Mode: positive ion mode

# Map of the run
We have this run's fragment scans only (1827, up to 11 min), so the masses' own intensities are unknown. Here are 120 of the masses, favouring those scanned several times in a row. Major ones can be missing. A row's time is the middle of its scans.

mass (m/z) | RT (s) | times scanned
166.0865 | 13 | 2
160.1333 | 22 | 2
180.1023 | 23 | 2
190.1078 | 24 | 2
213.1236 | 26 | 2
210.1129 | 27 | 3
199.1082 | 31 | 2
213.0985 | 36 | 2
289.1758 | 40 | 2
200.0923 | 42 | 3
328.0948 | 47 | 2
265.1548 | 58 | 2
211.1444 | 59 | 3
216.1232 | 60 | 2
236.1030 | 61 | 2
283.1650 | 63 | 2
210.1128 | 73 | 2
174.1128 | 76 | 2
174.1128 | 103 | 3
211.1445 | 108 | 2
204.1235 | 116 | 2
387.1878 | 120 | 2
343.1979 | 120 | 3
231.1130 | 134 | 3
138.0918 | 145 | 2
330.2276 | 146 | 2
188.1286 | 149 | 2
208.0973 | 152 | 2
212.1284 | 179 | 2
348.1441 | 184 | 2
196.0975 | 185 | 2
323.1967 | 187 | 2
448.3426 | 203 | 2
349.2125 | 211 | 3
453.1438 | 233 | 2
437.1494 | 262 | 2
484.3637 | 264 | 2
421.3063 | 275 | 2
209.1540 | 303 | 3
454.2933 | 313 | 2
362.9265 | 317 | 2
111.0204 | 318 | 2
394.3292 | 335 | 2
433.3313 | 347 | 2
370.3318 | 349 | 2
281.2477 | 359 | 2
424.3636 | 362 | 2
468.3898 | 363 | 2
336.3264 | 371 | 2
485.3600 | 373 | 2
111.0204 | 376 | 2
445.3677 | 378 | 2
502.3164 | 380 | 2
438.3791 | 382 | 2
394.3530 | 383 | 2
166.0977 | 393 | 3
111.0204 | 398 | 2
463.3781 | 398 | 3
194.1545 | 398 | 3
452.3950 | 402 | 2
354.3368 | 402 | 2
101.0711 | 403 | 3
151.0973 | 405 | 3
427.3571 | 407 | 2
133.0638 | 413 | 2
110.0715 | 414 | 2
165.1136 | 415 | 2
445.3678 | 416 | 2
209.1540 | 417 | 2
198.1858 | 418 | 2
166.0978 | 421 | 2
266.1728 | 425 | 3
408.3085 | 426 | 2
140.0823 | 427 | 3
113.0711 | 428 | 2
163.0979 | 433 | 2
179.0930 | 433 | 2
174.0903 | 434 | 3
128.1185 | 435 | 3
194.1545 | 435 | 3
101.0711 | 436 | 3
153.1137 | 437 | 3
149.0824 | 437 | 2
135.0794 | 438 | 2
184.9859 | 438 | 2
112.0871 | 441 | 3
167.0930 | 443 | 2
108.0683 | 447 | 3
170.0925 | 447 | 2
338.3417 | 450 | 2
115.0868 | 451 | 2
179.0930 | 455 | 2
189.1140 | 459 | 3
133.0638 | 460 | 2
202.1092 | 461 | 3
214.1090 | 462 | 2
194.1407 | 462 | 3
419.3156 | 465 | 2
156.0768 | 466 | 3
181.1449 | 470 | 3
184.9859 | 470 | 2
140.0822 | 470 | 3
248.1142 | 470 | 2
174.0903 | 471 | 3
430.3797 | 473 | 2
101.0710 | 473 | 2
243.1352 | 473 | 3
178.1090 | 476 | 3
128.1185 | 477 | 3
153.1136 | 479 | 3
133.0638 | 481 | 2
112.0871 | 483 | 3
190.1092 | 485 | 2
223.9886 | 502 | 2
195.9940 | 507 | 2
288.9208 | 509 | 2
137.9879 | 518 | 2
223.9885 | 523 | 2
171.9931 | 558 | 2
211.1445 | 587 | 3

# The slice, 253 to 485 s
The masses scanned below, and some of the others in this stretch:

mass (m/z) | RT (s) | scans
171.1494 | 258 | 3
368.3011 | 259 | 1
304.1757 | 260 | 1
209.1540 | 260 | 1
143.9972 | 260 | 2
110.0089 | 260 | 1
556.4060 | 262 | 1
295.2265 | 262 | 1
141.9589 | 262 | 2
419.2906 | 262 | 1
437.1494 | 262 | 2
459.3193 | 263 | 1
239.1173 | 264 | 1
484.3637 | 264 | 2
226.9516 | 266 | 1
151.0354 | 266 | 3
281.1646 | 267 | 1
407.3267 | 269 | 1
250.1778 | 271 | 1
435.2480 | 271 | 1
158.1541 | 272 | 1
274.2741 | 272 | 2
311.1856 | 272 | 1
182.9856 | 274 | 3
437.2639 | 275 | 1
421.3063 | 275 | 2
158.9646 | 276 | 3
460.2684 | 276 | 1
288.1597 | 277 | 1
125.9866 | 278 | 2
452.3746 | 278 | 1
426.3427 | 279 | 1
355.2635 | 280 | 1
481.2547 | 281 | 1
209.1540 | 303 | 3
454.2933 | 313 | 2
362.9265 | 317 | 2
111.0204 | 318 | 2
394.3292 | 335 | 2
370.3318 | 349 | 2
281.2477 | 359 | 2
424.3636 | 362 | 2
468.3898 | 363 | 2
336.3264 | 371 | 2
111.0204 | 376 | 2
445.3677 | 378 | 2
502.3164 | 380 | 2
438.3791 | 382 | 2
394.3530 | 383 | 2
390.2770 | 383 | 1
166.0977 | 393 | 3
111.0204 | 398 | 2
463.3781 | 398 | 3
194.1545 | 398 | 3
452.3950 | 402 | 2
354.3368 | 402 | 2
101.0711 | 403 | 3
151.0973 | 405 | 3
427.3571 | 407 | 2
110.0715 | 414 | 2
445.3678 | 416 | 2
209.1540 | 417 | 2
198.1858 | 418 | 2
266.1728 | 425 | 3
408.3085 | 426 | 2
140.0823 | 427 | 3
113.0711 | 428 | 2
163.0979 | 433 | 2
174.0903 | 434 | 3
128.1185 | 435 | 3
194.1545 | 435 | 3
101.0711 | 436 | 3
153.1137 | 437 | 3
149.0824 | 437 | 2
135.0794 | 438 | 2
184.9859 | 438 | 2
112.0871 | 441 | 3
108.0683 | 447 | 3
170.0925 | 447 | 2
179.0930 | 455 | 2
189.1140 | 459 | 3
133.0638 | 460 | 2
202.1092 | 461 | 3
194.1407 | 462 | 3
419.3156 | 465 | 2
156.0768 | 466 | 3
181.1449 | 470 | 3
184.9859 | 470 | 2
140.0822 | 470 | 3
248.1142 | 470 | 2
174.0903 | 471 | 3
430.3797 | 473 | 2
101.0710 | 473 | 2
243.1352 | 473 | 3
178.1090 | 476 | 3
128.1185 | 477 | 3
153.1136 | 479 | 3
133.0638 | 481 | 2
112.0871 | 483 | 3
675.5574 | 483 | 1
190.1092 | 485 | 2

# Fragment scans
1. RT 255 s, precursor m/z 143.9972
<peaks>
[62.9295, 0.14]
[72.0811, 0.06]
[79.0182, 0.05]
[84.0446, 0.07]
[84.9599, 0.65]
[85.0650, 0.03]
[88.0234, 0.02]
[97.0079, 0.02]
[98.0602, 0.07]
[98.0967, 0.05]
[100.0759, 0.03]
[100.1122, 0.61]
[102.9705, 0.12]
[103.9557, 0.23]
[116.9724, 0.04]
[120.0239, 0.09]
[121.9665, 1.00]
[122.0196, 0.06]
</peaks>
Small ions: 79.0182 C5H3O+. No confident formula. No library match.

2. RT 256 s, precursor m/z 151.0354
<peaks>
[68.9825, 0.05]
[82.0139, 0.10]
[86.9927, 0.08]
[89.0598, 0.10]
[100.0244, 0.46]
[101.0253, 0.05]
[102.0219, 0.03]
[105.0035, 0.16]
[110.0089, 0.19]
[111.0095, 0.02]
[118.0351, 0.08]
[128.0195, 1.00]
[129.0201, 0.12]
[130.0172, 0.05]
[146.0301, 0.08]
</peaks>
Probably not a sample metabolite as such: magnesium adduct ion, MgC5H7N2O2+.

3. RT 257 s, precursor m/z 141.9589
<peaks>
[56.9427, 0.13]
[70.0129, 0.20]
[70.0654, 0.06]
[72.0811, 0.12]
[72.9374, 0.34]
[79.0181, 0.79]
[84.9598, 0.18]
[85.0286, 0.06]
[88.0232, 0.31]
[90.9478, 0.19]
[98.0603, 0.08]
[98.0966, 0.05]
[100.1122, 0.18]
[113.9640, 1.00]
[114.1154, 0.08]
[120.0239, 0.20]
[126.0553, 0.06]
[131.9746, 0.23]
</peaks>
Probably not a sample metabolite as such: iron adduct ion, FeC3H4NO2+.

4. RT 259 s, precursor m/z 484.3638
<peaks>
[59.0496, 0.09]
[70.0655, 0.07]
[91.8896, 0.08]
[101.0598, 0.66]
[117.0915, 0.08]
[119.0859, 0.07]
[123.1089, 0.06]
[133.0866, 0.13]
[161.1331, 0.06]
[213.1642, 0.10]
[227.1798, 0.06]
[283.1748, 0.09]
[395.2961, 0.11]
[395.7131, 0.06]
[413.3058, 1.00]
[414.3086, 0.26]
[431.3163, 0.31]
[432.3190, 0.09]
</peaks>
Ion C27H50NO6+, likely [M+NH4]+ of C27H46O6; structure open. Likely class: Steroids and steroid derivatives.
Peak assignments:
  431.3163: C27H43O4+
  413.3058: C27H41O3+
  395.2961: C27H39O2+
  227.1798: C17H23+
  213.1642: C16H21+
  161.1331: C12H17+
  119.0859: C9H11+
  117.0915: C6H13O2+
  101.0598: C5H9O2+
  59.0496: C3H7O+
Candidates for C27H46O6 [M+NH4]+, with the chance of each:
  0.11 CC(CCC(=O)OCCCO)C1CCC2C3C(O)CC4CC(O)CCC4(C)C3CC(O)C12C
  0.03 CC(CCCC(CO)C(=O)O)C1CCC2C3C(O)CC4CC(O)CCC4(C)C3CC(O)C12C
  0.03 CC(CCC(O)C(C)C(=O)O)C1CCC2C3C(O)CC4CC(O)CCC4(C)C3CC(O)C12C
  0.83 other

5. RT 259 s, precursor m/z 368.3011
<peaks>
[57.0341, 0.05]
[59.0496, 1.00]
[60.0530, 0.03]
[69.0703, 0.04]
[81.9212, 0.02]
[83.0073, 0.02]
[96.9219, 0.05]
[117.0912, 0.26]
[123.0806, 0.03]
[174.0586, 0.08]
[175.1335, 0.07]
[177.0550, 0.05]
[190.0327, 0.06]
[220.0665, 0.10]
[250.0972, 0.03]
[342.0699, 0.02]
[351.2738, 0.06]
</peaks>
Ion C18H42NO6+, likely [M+NH4]+ of C18H38O6; structure open. Likely class: Organooxygen compounds.
Peak assignments:
  351.2738: C18H39O6+
  175.1335: C9H19O3+
  117.0912: C6H13O2+
  59.0496: C3H7O+
  57.0341: C3H5O+
Candidates for C18H38O6 [M+NH4]+, with the chance of each:
  0.18 CCCOC(C)COC(C)COC(C)COC(C)COC(C)CO
  0.13 CC(O)COC(C)COC(C)COC(C)COC(C)COC(C)C (in silico)
  0.08 CCCOCC(C)OCC(C)OCC(C)OCC(C)OCC(C)O
  0.03 CC(C)OC(C)COC(C)COC(C)COC(C)COC(C)CO
  0.58 other

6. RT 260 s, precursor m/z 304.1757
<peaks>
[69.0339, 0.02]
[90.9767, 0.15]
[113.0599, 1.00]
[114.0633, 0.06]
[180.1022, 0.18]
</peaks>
[M+NH4]+ of C14H22O6; best candidate, uncertain: C=C(C)C(=O)OCCOCCOCCOC(=O)C(=C)C. Likely class: Carboxylic acids and derivatives.
Peak assignments:
  113.0599: C6H9O2+
Candidates for C14H22O6 [M+NH4]+, with the chance of each:
  0.51 C=C(C)C(=O)OCCOCCOCCOC(=O)C(=C)C
  0.03 C=C(C)C(=O)OC(C)OC(C)OC(C)OC(=O)C(=C)C
  0.46 other

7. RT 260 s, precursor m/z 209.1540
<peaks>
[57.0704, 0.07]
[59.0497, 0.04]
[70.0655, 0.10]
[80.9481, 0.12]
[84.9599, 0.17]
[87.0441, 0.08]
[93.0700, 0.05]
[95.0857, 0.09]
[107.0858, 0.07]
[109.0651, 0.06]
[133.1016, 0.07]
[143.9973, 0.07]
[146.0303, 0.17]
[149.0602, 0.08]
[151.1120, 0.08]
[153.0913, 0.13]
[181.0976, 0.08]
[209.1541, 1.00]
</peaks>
Neutral losses: C4H8 to 153.0913. Small ions: 153.0913 C9H13O2+, 151.1120 C10H15O+, 133.1016 C10H13+, 109.0651 C7H9O+, 107.0858 C8H11+, 95.0857 C7H11+, 93.0700 C7H9+, 87.0441 C4H7O2+, 59.0497 C3H7O+, 57.0704 C4H9+. No confident formula. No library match.

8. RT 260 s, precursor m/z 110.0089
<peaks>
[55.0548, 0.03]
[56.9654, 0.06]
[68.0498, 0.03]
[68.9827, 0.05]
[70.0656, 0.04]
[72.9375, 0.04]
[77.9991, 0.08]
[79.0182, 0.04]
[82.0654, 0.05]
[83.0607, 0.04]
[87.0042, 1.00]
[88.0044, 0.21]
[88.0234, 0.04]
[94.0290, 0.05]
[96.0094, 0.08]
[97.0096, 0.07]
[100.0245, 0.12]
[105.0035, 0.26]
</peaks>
Probably not a sample metabolite as such: magnesium adduct ion, MgC3H4NO2+.

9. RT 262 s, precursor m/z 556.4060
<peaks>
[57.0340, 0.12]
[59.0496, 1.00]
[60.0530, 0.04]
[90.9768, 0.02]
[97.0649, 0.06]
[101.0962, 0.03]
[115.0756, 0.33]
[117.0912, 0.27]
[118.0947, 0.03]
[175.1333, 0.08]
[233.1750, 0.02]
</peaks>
Ion C27H58NO10+, likely [M+NH4]+ of C27H54O10; structure open. Likely class: Organooxygen compounds.
Peak assignments:
  175.1333: C9H19O3+
  117.0912: C6H13O2+
  115.0756: C6H11O2+
  97.0649: C6H9O+
  59.0496: C3H7O+
  57.0340: C3H5O+
Candidates for C27H54O10 [M+NH4]+, with the chance of each:
  0.11 CC(O)COC(C)COC(C)COC(C)COC(C)COC(C)COC(C)COC(C)COCC1CO1 (in silico)
  0.03 CC(CO)OCC(C)OCC(C)OCC(C)OCC(C)OCC(C)OCC(C)OCC(C)OCC1CO1 (in silico)
  0.86 other

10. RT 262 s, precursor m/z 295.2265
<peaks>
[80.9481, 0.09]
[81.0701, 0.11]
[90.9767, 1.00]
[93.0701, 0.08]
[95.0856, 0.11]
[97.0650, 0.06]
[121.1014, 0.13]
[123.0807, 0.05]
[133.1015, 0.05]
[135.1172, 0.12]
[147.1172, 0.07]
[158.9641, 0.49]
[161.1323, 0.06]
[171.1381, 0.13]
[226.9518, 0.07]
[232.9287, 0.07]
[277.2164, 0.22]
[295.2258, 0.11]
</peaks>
Ion C18H31O3+, likely [M+H]+ of C18H30O3; structure open. Much of the strong signal is not assigned to this ion.

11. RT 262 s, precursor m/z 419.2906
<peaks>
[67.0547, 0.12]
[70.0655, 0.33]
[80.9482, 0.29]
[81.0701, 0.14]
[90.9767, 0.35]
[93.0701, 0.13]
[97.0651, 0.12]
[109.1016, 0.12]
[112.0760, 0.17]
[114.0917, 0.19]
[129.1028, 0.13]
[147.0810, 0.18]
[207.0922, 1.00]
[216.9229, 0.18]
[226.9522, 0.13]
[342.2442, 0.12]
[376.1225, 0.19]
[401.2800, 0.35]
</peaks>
Ion formula C24H39N2O4+; adduct and structure open.
Peak assignments:
  401.2800: C24H37N2O3+
  342.2442: C22H32NO2+
  207.0922: C14H11N2+
  147.0810: C10H11O+
  129.1028: C6H13N2O+
  114.0917: C6H12NO+
  112.0760: C6H10NO+
  109.1016: C8H13+
  97.0651: C6H9O+
  93.0701: C7H9+
  81.0701: C6H9+
  70.0655: C4H8N+
  67.0547: C5H7+

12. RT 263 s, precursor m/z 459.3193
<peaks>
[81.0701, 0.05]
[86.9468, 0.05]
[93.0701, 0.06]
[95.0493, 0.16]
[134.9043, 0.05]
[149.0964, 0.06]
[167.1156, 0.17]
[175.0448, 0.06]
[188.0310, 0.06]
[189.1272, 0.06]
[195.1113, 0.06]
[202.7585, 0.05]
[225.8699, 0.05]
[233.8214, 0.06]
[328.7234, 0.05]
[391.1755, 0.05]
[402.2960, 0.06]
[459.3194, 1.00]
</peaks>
Ion C25H44N2NaO4+, likely [M+Na]+ of C25H44N2O4; structure open. Another ion of the same compound would help confirm this.
Peak assignments:
  459.3194: C25H44N2NaO4+ (precursor)
  195.1113: C8H16N2NaO2+
  189.1272: C13H17O+
  167.1156: C7H16N2NaO+
  149.0964: C10H13O+
  95.0493: C6H7O+
  93.0701: C7H9+
  81.0701: C6H9+

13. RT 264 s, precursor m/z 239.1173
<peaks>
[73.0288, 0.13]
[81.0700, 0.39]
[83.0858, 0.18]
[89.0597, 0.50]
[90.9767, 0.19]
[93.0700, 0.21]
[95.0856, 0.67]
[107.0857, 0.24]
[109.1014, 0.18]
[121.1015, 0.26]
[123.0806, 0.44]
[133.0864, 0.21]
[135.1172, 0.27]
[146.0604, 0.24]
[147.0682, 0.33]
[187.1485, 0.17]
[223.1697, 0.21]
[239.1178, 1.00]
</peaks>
Tentative composition C15H15N2O+. This scan alone may not settle the call.
Peak assignments:
  239.1178: C15H15N2O+ (precursor)
  147.0682: C9H9NO+•
  146.0604: C9H8NO+
  123.0806: C8H11O+
  107.0857: C8H11+
  95.0856: C7H11+
  93.0700: C7H9+
  81.0700: C6H9+

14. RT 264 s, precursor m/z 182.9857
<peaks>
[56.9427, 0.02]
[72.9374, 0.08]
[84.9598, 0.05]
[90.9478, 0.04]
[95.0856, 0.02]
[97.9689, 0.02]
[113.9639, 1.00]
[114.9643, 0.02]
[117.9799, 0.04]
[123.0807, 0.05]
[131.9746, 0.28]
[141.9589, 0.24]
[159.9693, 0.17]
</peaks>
Reads as inorganic or metal-containing ion.

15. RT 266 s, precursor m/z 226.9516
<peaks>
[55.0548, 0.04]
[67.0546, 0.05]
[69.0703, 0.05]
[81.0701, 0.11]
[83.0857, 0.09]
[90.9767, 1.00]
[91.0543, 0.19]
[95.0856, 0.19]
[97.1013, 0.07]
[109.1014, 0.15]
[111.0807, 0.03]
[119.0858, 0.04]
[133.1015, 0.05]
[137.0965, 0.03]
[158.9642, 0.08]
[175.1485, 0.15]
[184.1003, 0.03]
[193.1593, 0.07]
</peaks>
Reads as salt cluster ion. This scan alone may not settle the call.

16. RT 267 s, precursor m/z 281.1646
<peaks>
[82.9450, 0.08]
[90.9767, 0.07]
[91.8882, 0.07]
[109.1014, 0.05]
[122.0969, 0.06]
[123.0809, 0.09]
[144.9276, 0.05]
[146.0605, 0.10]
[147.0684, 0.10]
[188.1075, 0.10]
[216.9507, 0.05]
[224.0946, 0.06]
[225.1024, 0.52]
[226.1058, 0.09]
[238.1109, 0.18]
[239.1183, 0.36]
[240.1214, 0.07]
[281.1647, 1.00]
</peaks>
Tentative composition C18H21N2O+.
Peak assignments:
  281.1647: C18H21N2O+ (precursor)
  239.1183: C15H15N2O+
  238.1109: C15H14N2O+•
  225.1024: C14H13N2O+
  224.0946: C14H12N2O+•
  188.1075: C12H14NO+
  147.0684: C9H9NO+•
  146.0605: C9H8NO+
  123.0809: C8H11O+
  122.0969: C8H12N+
  109.1014: C8H13+

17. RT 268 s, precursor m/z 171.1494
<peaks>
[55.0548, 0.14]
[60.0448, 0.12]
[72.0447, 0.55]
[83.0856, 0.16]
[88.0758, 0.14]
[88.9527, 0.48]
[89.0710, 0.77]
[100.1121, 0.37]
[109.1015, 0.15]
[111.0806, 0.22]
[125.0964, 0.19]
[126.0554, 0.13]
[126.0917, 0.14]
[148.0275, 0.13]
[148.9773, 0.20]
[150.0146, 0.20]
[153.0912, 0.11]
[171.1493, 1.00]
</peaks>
Ion C9H19N2O+, likely [M+H]+ of C9H18N2O; structure open.
Peak assignments:
  171.1493: C9H19N2O+ (precursor)
  126.0917: C7H12NO+
  125.0964: C8H13O+
  111.0806: C7H11O+
  109.1015: C8H13+
  100.1121: C6H14N+
  89.0710: C3H9N2O+
  88.0758: C4H10NO+
  83.0856: C6H11+
  72.0447: C3H6NO+
  60.0448: C2H6NO+
  55.0548: C4H7+

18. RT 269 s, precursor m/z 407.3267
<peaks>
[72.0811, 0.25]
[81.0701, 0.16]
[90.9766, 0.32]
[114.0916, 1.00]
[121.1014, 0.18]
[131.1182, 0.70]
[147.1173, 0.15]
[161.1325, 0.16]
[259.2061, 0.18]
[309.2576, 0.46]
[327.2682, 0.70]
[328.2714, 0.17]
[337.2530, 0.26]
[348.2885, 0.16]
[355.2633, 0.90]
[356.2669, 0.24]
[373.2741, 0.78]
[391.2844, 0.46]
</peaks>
Ion formula C24H43N2O3+; adduct and structure open. This scan alone may not settle the call.
Peak assignments:
  327.2682: C23H35O+
  309.2576: C23H33+
  259.2061: C18H27O+
  161.1325: C12H17+
  147.1173: C11H15+
  131.1182: C6H15N2O+
  121.1014: C9H13+
  114.0916: C6H12NO+
  81.0701: C6H9+
  72.0811: C4H10N+

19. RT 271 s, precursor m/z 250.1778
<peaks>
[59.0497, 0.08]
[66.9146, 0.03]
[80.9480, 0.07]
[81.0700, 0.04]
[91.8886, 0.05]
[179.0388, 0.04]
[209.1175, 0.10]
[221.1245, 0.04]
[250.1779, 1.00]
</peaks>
Ion formula C13H25NNaO2+; adduct and structure open. Another ion of the same compound would help confirm this.

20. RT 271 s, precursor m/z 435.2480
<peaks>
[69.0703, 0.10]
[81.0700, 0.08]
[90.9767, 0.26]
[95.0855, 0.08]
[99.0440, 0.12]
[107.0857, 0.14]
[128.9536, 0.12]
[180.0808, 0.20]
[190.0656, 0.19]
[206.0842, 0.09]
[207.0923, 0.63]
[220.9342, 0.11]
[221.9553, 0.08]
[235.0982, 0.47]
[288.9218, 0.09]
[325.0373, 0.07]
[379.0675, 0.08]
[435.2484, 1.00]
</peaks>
Small ions: 107.0857 C8H11+, 99.0440 C5H7O2+, 95.0855 C7H11+, 81.0700 C6H9+, 69.0703 C5H9+. No confident formula. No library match.

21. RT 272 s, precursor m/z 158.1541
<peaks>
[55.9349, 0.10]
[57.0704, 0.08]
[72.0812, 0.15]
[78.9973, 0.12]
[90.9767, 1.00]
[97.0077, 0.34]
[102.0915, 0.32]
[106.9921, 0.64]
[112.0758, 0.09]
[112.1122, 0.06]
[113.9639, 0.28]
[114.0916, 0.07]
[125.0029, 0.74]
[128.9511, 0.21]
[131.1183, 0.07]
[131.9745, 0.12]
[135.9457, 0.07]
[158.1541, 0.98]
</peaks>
Tentative composition C9H20NO+. Much of the strong signal is not assigned to this ion.

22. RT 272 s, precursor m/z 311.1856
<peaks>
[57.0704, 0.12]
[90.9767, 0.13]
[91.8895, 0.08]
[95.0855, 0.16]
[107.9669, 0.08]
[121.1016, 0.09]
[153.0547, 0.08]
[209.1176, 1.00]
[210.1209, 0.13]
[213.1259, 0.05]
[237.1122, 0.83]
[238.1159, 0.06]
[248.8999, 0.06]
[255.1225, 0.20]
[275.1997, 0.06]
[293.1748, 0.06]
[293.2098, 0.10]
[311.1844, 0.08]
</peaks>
Ion C17H27O5+, likely [M+H]+ of C17H26O5; structure open.
Peak assignments:
  311.1844: C17H27O5+ (precursor)
  293.1748: C17H25O4+
  255.1225: C13H19O5+
  237.1122: C13H17O4+
  209.1176: C12H17O3+
  153.0547: C8H9O3+
  121.1016: C9H13+
  95.0855: C7H11+
  57.0704: C4H9+

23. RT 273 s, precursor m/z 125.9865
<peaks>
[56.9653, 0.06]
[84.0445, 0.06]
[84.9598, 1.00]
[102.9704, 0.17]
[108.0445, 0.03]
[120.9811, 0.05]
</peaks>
Probably not a sample metabolite as such: calcium adduct ion, CaC3H4NO2+.

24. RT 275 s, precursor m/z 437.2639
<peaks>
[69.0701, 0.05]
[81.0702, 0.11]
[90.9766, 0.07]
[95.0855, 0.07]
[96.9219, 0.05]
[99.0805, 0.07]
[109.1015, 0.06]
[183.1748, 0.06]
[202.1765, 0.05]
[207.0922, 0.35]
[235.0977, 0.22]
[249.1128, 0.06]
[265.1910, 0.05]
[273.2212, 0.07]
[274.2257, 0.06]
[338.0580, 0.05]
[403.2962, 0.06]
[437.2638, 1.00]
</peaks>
Small ions: 109.1015 C8H13+, 99.0805 C6H11O+, 95.0855 C7H11+, 81.0702 C6H9+, 69.0701 C5H9+. No confident formula. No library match.

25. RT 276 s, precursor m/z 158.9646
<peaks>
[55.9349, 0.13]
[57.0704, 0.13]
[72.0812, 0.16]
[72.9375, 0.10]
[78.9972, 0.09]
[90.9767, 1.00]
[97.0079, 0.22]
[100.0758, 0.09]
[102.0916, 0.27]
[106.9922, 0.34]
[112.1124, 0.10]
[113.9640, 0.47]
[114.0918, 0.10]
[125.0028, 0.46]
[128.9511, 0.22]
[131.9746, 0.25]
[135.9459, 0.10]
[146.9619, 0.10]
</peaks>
No confident formula. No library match.

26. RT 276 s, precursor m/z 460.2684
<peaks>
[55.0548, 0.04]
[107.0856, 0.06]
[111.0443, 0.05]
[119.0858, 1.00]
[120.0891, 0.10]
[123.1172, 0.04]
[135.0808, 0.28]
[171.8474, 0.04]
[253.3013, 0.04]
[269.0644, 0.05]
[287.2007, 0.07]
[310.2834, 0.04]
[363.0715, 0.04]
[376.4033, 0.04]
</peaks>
Small ions: 135.0808 C9H11O+, 119.0858 C9H11+, 111.0443 C6H7O2+, 107.0856 C8H11+. Ranked ion formulas (unconfirmed): C26H38NO6+, score 0.10. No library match.

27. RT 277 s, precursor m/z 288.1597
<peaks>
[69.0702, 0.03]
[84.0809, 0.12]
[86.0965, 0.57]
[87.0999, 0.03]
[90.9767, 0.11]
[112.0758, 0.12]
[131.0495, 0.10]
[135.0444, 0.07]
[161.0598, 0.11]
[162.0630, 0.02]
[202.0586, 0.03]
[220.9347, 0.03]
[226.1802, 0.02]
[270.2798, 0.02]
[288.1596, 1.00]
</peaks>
[M+H]+ of C17H21NO3; a weak lead is Piperanine, O=C(C=CCCc1ccc2c(c1)OCO2)N1CCCCC1 or something close to it. Likely class: Benzodioxoles.
Peak assignments:
  288.1596: C17H22NO3+ (precursor)
  161.0598: C10H9O2+
  135.0444: C8H7O2+
  131.0495: C9H7O+
  112.0758: C6H10NO+
  86.0965: C5H12N+
  84.0809: C5H10N+
  69.0702: C5H9+

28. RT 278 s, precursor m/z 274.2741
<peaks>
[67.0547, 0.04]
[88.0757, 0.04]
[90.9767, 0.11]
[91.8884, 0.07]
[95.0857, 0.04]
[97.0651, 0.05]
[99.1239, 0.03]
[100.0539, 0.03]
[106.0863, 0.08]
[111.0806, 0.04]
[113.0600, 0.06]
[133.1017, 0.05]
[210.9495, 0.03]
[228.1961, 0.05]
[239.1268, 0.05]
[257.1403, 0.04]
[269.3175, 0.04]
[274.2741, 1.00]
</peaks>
Ion formula C16H36NO2+; adduct and structure open. This scan alone may not settle the call.

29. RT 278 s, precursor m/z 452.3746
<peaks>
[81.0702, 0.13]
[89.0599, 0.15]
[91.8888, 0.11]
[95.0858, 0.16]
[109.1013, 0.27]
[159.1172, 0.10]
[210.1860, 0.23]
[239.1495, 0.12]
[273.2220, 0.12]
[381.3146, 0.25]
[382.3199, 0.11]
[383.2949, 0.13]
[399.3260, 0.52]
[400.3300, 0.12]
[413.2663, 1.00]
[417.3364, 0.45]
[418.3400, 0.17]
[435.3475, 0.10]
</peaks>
Tentative composition C27H50NO4+.

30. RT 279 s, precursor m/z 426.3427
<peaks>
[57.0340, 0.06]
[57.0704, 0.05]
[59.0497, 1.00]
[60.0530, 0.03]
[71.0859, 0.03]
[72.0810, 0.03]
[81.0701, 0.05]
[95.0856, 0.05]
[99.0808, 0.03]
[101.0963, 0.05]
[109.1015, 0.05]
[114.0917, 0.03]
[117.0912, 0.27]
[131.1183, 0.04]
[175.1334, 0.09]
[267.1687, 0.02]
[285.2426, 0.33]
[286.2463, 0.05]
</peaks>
Tentative composition C21H48NO7+.
Peak assignments:
  175.1334: C9H19O3+
  117.0912: C6H13O2+
  109.1015: C8H13+
  101.0963: C6H13O+
  95.0856: C7H11+
  81.0701: C6H9+
  59.0497: C3H7O+
  57.0704: C4H9+
  57.0340: C3H5O+
Candidates for C21H44O7 [M+NH4]+, with the chance of each:
  0.15 CC(O)COC(C)COC(C)COC(C)COC(C)COC(C)COC(C)C (in silico)
  0.04 CC(C)OC(C)COC(C)COC(C)COC(C)COC(C)COC(C)CO
  0.81 other

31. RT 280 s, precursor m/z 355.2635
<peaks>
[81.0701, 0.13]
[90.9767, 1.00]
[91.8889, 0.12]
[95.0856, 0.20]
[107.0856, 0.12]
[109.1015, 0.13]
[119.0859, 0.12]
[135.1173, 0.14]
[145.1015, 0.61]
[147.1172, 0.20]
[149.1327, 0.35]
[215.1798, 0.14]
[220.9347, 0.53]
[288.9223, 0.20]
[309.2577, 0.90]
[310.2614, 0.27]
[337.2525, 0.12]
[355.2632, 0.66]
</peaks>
Ion formula C24H35O2+; adduct and structure open.
Peak assignments:
  355.2632: C24H35O2+ (precursor)
  337.2525: C24H33O+
  309.2577: C23H33+
  215.1798: C16H23+
  149.1327: C11H17+
  147.1172: C11H15+
  145.1015: C11H13+
  135.1173: C10H15+
  119.0859: C9H11+
  109.1015: C8H13+
  107.0856: C8H11+
  95.0856: C7H11+
  81.0701: C6H9+
Candidates, with the chance of each:
  0.16 12-Ketolithocholic acid, CC(CCC(=O)O)C1CCC2C3CCC4CC(O)CCC4(C)C3CC(=O)C12C as [M+H-2H2O]+
  0.05 CC(C=CC(=O)O)C1CCC2C3CCC4CCCCC4(C)C3CC(=O)C12C as [M+H-H2O]+
  0.79 other

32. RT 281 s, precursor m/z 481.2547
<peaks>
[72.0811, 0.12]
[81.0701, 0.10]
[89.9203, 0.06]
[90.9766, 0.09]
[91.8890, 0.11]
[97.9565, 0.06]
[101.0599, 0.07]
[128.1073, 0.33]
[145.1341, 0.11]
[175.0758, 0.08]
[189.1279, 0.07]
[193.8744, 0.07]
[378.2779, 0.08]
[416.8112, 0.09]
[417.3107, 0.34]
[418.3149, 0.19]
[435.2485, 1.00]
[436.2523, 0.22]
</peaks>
Small ions: 145.1341 C7H17N2O+, 128.1073 C7H14NO+, 101.0599 C5H9O2+, 81.0701 C6H9+, 72.0811 C4H10N+. No confident formula. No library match.

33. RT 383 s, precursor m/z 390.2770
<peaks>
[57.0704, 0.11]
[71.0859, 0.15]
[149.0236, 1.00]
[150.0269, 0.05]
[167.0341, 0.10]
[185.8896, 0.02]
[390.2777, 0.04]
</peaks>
Ranked ion formulas (unconfirmed): C20H41NO4P+, score 0.58. If right, neutral C20H40NO4P, [M+H]+. If C20H41NO4P+: assigned product ions: 71.0859 C5H11+, 57.0704 C4H9+. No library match.

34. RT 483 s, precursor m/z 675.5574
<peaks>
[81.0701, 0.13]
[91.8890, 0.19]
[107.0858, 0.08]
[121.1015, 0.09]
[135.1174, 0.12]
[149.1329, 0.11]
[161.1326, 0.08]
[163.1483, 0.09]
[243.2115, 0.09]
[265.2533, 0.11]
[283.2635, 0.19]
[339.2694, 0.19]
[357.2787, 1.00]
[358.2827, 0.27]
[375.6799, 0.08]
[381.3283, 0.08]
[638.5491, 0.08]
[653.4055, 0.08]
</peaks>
Ion C42H75O6+, likely [M+H]+ of C42H74O6; structure open. Likely class: Steroids and steroid derivatives.
Peak assignments:
  357.2787: C24H37O2+
  339.2694: C24H35O+
  283.2635: C18H35O2+
  265.2533: C18H33O+
  243.2115: C18H27+
  163.1483: C12H19+
  161.1326: C12H17+
  149.1329: C11H17+
  135.1174: C10H15+
  121.1015: C9H13+
  107.0858: C8H11+
  81.0701: C6H9+
Candidates for C42H74O6 [M+H]+, with the chance of each:
  0.08 CCCCCCC(O)CCCCCCCCCCC(=O)OC1CCC2(C)C(CCC3C2CC(O)C2(C)C(C(C)CCC(=O)O)CCC32)C1 (in silico)
  0.06 CCCCCCC(O)CCCCCCCCCCC(=O)OC1CCC2(C)C(C1)CC(O)C1C2CCC2(C)C(C(C)CCC(=O)O)CCC12 (in silico)
  0.86 other

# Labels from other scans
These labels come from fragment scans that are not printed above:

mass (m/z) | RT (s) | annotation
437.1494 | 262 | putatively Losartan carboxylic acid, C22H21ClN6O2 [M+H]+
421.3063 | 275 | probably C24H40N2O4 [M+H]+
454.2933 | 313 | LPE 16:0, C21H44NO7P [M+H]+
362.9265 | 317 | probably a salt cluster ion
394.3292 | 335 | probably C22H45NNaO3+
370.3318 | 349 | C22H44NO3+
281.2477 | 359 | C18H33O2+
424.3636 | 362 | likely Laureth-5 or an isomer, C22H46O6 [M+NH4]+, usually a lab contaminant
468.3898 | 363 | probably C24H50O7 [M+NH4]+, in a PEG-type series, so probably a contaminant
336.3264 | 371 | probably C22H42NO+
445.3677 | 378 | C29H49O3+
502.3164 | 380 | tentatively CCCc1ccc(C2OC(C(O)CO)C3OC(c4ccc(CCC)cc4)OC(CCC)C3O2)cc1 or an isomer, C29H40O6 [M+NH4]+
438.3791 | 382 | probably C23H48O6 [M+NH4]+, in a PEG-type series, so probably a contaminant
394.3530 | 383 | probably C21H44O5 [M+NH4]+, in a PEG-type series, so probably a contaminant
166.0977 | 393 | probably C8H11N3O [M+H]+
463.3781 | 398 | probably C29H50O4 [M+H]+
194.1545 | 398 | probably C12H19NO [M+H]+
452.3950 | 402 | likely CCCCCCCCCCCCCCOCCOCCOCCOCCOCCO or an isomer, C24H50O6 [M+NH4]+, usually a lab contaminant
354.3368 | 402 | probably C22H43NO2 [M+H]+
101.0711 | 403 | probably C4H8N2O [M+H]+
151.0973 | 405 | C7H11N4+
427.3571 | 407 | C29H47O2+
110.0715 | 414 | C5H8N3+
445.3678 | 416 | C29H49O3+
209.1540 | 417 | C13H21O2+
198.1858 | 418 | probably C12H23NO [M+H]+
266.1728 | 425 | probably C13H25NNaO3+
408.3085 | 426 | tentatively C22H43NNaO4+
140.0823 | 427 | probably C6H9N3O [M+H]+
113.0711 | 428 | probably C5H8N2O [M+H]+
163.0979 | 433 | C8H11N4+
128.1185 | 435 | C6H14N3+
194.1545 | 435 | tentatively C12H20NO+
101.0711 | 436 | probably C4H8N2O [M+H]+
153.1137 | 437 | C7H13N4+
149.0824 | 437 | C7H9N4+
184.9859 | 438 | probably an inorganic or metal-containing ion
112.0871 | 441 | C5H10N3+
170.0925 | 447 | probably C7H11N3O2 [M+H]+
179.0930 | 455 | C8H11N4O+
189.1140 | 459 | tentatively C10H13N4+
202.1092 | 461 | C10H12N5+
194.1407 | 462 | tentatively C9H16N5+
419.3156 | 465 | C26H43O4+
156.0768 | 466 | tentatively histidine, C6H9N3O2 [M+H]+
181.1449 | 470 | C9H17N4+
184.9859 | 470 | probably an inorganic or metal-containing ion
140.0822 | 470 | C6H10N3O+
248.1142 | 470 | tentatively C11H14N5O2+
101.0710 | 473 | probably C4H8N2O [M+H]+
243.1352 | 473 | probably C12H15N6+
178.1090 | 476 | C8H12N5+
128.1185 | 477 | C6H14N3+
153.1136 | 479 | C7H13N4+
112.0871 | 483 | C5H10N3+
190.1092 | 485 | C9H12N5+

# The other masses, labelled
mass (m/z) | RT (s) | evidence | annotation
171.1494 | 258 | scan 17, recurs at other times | probably C9H18N2O [M+H]+ (perhaps background, or a peak's tail)
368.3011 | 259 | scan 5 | probably C18H38O6 [M+NH4]+
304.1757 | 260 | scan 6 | tentatively C=C(C)C(=O)OCCOCCOCCOC(=O)C(=C)C, C14H22O6 [M+NH4]+, usually a lab contaminant
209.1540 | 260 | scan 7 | no label
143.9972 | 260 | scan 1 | no label
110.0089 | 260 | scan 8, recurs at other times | probably a magnesium adduct ion (perhaps background, or a peak's tail)
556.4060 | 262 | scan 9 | probably C27H54O10 [M+NH4]+
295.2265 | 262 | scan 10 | probably C18H30O3 [M+H]+ (the spectrum may be mixed)
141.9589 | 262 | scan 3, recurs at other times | probably an iron adduct ion (perhaps background, or a peak's tail)
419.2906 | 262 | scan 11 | C24H39N2O4+
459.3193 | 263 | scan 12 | probably C25H44N2O4 [M+Na]+
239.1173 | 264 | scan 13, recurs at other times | tentatively C15H15N2O+ (perhaps background, or a peak's tail)
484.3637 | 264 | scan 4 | probably C27H46O6 [M+NH4]+
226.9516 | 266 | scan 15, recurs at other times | probably a salt cluster ion (perhaps background, or a peak's tail)
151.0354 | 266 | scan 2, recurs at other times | probably a magnesium adduct ion (perhaps background, or a peak's tail)
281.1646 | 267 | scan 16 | tentatively C18H21N2O+
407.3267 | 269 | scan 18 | probably C24H43N2O3+
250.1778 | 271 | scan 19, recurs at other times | probably C13H25NNaO2+ (perhaps background, or a peak's tail)
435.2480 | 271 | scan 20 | no label
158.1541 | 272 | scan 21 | tentatively C9H20NO+ (the spectrum may be mixed)
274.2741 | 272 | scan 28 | probably C16H36NO2+
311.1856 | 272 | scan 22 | probably C17H26O5 [M+H]+
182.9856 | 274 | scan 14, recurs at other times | probably an inorganic or metal-containing ion (perhaps background, or a peak's tail)
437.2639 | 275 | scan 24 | no label
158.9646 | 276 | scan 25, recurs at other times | no label (perhaps background, or a peak's tail)
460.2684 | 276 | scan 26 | no label
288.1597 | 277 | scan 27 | tentatively Piperanine or an isomer, C17H21NO3 [M+H]+
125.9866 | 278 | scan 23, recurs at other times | probably a calcium adduct ion (perhaps background, or a peak's tail)
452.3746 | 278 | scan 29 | tentatively C27H50NO4+
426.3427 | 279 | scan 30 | tentatively C21H48NO7+
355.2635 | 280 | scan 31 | C24H35O2+
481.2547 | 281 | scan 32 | no label
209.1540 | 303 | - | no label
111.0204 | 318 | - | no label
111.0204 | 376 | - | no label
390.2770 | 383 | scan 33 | no label
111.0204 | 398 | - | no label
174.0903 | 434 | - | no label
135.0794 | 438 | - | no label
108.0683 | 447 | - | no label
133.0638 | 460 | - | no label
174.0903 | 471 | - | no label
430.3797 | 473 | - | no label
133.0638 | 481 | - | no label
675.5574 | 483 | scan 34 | probably C42H74O6 [M+H]+